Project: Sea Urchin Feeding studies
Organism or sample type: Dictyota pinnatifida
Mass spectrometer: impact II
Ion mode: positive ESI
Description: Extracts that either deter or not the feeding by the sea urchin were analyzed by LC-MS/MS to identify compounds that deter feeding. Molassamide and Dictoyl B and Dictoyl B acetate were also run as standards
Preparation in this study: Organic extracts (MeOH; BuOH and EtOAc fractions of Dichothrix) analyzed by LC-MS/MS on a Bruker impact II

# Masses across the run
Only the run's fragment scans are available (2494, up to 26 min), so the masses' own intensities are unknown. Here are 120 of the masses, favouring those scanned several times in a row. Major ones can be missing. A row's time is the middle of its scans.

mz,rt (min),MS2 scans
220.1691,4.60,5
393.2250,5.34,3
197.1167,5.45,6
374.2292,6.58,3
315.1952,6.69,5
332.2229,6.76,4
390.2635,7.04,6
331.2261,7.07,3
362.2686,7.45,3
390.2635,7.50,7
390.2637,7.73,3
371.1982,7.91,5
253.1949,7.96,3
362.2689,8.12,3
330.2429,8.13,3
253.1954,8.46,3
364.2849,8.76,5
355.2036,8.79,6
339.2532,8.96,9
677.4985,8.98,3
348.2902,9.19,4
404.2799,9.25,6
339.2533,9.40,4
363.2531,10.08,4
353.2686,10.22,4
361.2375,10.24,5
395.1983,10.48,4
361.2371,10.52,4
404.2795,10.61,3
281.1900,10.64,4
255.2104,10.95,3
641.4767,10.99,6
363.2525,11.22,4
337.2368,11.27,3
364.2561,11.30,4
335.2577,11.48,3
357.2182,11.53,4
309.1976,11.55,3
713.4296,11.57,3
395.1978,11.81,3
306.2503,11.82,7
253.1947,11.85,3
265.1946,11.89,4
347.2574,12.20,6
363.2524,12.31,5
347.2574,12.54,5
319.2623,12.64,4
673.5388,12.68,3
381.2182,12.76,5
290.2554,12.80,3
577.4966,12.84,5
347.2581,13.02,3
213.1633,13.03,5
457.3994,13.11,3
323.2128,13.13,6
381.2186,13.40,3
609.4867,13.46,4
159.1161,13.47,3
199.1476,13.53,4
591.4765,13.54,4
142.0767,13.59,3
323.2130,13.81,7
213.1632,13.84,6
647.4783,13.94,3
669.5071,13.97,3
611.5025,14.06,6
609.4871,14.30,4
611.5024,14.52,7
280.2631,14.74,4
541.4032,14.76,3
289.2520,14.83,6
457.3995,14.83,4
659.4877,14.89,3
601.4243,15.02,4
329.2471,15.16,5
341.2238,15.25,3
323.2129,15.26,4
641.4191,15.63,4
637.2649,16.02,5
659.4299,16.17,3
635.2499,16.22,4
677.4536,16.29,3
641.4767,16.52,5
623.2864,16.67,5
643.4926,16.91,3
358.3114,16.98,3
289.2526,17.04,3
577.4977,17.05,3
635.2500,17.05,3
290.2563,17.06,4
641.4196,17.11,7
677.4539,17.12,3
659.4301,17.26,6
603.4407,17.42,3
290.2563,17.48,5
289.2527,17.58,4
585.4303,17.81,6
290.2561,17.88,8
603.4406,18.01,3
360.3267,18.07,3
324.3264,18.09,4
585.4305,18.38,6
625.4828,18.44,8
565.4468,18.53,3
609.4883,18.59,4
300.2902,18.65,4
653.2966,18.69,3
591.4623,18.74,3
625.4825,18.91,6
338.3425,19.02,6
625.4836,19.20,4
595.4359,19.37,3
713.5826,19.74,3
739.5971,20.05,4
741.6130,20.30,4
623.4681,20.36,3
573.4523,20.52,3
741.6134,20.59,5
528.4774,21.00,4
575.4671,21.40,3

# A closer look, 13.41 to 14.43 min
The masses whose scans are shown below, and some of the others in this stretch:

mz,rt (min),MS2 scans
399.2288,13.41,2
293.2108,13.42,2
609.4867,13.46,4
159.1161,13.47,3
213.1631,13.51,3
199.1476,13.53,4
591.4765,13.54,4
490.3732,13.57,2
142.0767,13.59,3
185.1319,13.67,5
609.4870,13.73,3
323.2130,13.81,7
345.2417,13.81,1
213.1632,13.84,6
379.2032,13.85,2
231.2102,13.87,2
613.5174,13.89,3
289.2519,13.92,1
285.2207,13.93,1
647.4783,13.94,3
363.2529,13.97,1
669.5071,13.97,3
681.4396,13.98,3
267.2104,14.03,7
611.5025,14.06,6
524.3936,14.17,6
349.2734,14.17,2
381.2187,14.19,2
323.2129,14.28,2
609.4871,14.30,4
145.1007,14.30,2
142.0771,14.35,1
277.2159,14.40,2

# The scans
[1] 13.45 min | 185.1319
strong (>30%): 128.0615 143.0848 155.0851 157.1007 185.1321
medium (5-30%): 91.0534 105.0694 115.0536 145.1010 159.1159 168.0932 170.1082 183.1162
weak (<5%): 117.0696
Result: Ion formula C14H17+; adduct and structure open.
Assigned peaks:
- 91.0534 = C7H7+ (C7H10 lost)
- 105.0694 = C8H9+ (C6H8 lost)
- 115.0536 = C9H7+ (C5H10 lost)
- 117.0696 = C9H9+ (C5H8 lost)
- 128.0615 = C10H8+•
- 155.0851 = C12H11+ (C2H6 lost)
- 170.1082 = C13H14+•

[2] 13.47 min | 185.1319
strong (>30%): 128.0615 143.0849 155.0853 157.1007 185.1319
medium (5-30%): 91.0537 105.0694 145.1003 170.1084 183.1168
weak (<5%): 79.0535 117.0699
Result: Ion formula C14H17+; adduct and structure open.
Assigned peaks:
- 79.0535 = C6H7+
- 91.0537 = C7H7+ (C7H10 lost)
- 105.0694 = C8H9+ (C6H8 lost)
- 117.0699 = C9H9+ (C5H8 lost)
- 128.0615 = C10H8+•
- 155.0853 = C12H11+ (C2H6 lost)
- 170.1084 = C13H14+•

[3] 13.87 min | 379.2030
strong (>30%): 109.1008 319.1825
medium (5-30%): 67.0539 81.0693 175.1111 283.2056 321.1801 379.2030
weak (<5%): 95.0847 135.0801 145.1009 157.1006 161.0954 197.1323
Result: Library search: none. Tentative formulas, best first: C21H32O4P+ 0.69; C22H32ClO3+ 0.09. If right, neutral C21H31O4P, [M+H]+. If C21H32O4P+: fragments: 283.2056 C20H27O+, 175.1111 C12H15O+, 161.0954 C11H13O+, 109.1008 C8H13+, 81.0693 C6H9+, 67.0539 C5H7+. Losses from the precursor: C2H4O2 to 319.1825.

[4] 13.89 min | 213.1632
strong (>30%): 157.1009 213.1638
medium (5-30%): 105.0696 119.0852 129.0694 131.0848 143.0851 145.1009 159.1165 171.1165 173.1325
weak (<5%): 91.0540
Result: Ion formula C16H21+; adduct and structure open.
Assigned peaks:
- 91.0540 = C7H7+
- 105.0696 = C8H9+
- 119.0852 = C9H11+ (C7H10 lost)
- 129.0694 = C10H9+ (C6H12 lost)
- 213.1638 = precursor

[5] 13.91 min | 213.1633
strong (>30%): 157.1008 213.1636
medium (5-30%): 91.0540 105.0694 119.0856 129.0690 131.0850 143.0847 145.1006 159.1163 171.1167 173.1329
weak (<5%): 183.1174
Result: Ion formula C16H21+; adduct and structure open.
Assigned peaks:
- 91.0540 = C7H7+
- 105.0694 = C8H9+
- 119.0856 = C9H11+ (C7H10 lost)
- 129.0690 = C10H9+ (C6H12 lost)
- 213.1636 = precursor

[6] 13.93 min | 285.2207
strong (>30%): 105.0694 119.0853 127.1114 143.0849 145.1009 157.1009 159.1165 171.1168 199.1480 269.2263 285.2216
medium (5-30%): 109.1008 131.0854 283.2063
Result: Ion formula C20H29O+; adduct and structure open.
Assigned peaks:
- 105.0694 = C8H9+
- 109.1008 = C8H13+
- 119.0853 = C9H11+
- 285.2216 = precursor

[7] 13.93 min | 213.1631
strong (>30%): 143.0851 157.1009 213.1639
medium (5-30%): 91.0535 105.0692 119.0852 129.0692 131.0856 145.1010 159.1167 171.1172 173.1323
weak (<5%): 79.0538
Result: Ion formula C16H21+; adduct and structure open.
Assigned peaks:
- 79.0538 = C6H7+
- 91.0535 = C7H7+
- 105.0692 = C8H9+
- 119.0852 = C9H11+ (C7H10 lost)
- 129.0692 = C10H9+ (C6H12 lost)
- 213.1639 = precursor

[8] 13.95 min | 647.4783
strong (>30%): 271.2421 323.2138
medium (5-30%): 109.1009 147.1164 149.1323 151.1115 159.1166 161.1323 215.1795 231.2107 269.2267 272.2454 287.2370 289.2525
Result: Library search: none. No formula scored well. Low-mass fragments fit 161.1323 C12H17+, 151.1115 C10H15O+, 149.1323 C11H17+, 109.1009 C8H13+.

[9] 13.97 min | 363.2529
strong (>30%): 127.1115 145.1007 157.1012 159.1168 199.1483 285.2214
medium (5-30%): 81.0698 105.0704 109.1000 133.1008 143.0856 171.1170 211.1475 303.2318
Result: Ion formula C22H35O4+; adduct and structure open.
Assigned peaks:
- 81.0698 = C6H9+
- 105.0704 = C8H9+
- 109.1000 = C8H13+
- 285.2214 = C20H29O+ (C2H6O3 lost)
- 303.2318 = C20H31O2+ (C2H4O2 lost)

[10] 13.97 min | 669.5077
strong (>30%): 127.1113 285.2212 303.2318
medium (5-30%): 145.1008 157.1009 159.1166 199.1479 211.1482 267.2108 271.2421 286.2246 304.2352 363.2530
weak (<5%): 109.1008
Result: Ion formula probably C42H69O6+.
Assigned peaks:
- 109.1008 = C8H13+
- 267.2108 = C20H27+
- 271.2421 = C20H31+
- 285.2212 = C20H29O+
- 303.2318 = C20H31O2+
- 363.2530 = C22H35O4+

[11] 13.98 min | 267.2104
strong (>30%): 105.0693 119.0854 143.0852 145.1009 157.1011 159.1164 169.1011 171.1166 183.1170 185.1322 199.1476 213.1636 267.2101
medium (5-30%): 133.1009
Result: Ion formula C20H27+; adduct and structure open.
Assigned peaks:
- 105.0693 = C8H9+
- 119.0854 = C9H11+
- 213.1636 = C16H21+ (C4H6 lost)
- 267.2101 = precursor

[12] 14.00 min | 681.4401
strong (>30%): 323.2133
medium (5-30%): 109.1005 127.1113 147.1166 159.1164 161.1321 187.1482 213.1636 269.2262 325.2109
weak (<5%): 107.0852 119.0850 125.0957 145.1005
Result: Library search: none. No formula scored well. Low-mass fragments fit 161.1321 C12H17+, 109.1005 C8H13+.

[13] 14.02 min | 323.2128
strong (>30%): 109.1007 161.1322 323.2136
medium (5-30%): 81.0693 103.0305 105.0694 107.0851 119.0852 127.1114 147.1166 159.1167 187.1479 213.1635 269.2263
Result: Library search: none. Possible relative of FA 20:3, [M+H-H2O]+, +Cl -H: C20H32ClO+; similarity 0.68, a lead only. Tentative formulas, best first: C20H32ClO+ 0.29. Low-mass fragments fit 161.1322 C12H17+, 119.0852 C9H11+, 109.1007 C8H13+, 107.0851 C8H11+, 105.0694 C8H9+, 81.0693 C6H9+.

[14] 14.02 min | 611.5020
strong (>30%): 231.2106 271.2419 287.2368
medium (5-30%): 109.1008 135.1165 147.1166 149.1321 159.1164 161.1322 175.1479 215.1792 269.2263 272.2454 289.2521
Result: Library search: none. Tentative formulas, best first: C40H67O4+ 0.87. If right, neutral C40H66O4, [M+H]+. If C40H67O4+: fragments: 289.2521 C20H33O+, 287.2368 C20H31O+, 271.2419 C20H31+, 269.2263 C20H29+, 231.2106 C17H27+, 215.1792 C16H23+, 175.1479 C13H19+, 161.1322 C12H17+, 149.1321 C11H17+, 135.1165 C10H15+, 109.1008 C8H13+.

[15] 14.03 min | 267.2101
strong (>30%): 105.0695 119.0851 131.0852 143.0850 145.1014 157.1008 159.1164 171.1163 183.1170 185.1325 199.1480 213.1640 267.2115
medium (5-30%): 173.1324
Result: Ion formula C20H27+; adduct and structure open.
Assigned peaks:
- 105.0695 = C8H9+
- 119.0851 = C9H11+
- 213.1640 = C16H21+ (C4H6 lost)
- 267.2115 = precursor

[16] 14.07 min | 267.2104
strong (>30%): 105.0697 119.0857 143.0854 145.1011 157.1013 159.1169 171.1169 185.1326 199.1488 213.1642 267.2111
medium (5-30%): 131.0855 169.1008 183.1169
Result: Ion formula C20H27+; adduct and structure open.
Assigned peaks:
- 105.0697 = C8H9+
- 119.0857 = C9H11+
- 213.1642 = C16H21+ (C4H6 lost)
- 267.2111 = precursor

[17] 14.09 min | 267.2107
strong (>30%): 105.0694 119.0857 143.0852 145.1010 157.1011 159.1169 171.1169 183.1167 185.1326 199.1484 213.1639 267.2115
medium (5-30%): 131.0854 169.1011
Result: Ion formula C20H27+; adduct and structure open.
Assigned peaks:
- 105.0694 = C8H9+
- 119.0857 = C9H11+
- 213.1639 = C16H21+ (C4H6 lost)
- 267.2115 = precursor

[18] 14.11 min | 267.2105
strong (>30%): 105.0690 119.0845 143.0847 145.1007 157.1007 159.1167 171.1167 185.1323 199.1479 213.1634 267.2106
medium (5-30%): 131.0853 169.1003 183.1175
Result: Ion formula C20H27+; adduct and structure open.
Assigned peaks:
- 105.0690 = C8H9+
- 119.0845 = C9H11+
- 213.1634 = C16H21+ (C4H6 lost)
- 267.2106 = precursor

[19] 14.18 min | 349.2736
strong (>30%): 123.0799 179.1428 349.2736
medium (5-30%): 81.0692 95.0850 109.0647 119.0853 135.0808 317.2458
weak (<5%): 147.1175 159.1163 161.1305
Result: Ion formula C22H37O3+; adduct and structure open.
Assigned peaks:
- 81.0692 = C6H9+
- 95.0850 = C7H11+
- 109.0647 = C7H9O+
- 119.0853 = C9H11+
- 123.0799 = C8H11O+
- 135.0808 = C9H11O+
- 179.1428 = C12H19O+
- 317.2458 = C21H33O2+ (CH4O lost)
- 349.2736 = precursor

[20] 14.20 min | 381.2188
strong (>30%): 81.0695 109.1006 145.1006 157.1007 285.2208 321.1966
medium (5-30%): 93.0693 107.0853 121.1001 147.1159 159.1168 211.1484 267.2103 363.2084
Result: Ion formula probably C22H34ClO3+.
Assigned peaks:
- 81.0695 = C6H9+
- 93.0693 = C7H9+
- 107.0853 = C8H11+
- 109.1006 = C8H13+
- 267.2103 = C20H27+
- 285.2208 = C20H29O+ (C2H5ClO2 lost)
- 321.1966 = C20H30ClO+ (C2H4O2 lost)
- 363.2084 = C22H32ClO2+ (H2O lost)

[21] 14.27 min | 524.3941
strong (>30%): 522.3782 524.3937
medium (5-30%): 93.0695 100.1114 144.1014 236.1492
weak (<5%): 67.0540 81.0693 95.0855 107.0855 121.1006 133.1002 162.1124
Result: Level 3: LDGTS 20:3 | C30H53NO6 | [M+H]+.
Assigned peaks:
- 81.0693 = C6H9+
- 93.0695 = C7H9+
- 95.0855 = C7H11+
- 100.1114 = C6H14N+
- 107.0855 = C8H11+
- 144.1014 = C7H14NO2+
- 162.1124 = C7H16NO3+
- 236.1492 = C10H22NO5+
- 524.3937 = precursor

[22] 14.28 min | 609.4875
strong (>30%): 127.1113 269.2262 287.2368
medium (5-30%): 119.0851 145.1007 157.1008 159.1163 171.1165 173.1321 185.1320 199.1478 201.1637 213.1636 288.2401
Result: Ion formula C40H65O4+; adduct and structure open. Class: Prenol lipids.
Assigned peaks:
- 119.0851 = C9H11+
- 201.1637 = C15H21+
- 213.1636 = C16H21+
- 269.2262 = C20H29+
- 287.2368 = C20H31O+

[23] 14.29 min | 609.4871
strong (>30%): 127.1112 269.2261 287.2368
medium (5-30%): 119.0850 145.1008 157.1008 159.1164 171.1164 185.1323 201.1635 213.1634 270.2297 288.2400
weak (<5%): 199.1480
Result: Ion formula C40H65O4+; adduct and structure open. Class: Prenol lipids.
Assigned peaks:
- 119.0850 = C9H11+
- 201.1635 = C15H21+
- 213.1634 = C16H21+
- 269.2261 = C20H29+
- 287.2368 = C20H31O+

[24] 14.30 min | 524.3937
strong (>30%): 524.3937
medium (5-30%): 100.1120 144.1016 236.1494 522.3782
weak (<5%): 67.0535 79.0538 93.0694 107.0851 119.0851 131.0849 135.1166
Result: lyso-DGTS or lyso-DGTA betaine lipid; LDGTS 20:3; C30H53NO6; [M+H]+.
Assigned peaks:
- 79.0538 = C6H7+
- 93.0694 = C7H9+
- 100.1120 = C6H14N+
- 107.0851 = C8H11+
- 119.0851 = C9H11+
- 135.1166 = C10H15+
- 144.1016 = C7H14NO2+
- 236.1494 = C10H22NO5+
- 524.3937 = precursor

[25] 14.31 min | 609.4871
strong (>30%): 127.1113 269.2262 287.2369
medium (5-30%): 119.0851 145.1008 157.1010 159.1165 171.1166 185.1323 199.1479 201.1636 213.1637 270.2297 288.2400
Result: Ion formula C40H65O4+; adduct and structure open. Class: Prenol lipids.
Assigned peaks:
- 119.0851 = C9H11+
- 201.1636 = C15H21+
- 213.1637 = C16H21+
- 269.2262 = C20H29+
- 287.2369 = C20H31O+

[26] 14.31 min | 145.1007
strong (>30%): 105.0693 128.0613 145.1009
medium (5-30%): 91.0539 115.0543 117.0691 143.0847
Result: Ion formula C11H13+; adduct and structure open.
Assigned peaks:
- 91.0539 = C7H7+ (C4H6 lost)
- 105.0693 = C8H9+ (C3H4 lost)
- 115.0543 = C9H7+ (C2H6 lost)
- 117.0691 = C9H9+ (C2H4 lost)

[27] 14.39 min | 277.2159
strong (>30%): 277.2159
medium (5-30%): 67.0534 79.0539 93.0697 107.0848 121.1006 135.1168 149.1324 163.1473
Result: Ion formula C18H29O2+; adduct and structure open. Class: Fatty Acyls.
Assigned peaks:
- 67.0534 = C5H7+
- 79.0539 = C6H7+
- 93.0697 = C7H9+
- 107.0848 = C8H11+
- 135.1168 = C10H15+
- 149.1324 = C11H17+
- 163.1473 = C12H19+
- 277.2159 = precursor

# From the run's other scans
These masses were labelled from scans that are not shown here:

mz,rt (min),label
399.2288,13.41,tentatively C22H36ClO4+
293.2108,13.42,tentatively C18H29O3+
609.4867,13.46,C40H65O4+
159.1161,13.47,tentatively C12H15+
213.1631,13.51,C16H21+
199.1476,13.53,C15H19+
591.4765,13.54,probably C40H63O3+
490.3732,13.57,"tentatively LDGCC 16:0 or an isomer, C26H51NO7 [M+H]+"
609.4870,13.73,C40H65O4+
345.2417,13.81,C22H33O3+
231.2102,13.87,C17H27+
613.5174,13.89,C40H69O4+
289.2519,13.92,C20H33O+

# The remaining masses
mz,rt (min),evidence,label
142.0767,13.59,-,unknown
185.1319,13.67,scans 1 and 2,C14H17+
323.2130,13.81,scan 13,unknown
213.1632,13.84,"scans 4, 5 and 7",C16H21+
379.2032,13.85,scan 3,unknown
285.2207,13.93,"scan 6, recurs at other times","C20H29O+ (perhaps background, or a peak's tail)"
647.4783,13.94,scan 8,unknown
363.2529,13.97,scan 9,C22H35O4+
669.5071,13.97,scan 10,tentatively C42H69O6+
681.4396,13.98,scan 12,unknown
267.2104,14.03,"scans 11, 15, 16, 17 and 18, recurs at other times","C20H27+ (perhaps background, or a peak's tail)"
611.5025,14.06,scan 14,unknown
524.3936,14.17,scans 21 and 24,"LDGTS 20:3, C30H53NO6 [M+H]+"
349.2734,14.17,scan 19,C22H37O3+
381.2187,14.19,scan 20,tentatively C22H34ClO3+
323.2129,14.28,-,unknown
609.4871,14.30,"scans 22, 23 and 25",C40H65O4+
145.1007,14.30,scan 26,C11H13+
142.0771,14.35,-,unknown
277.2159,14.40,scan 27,C18H29O2+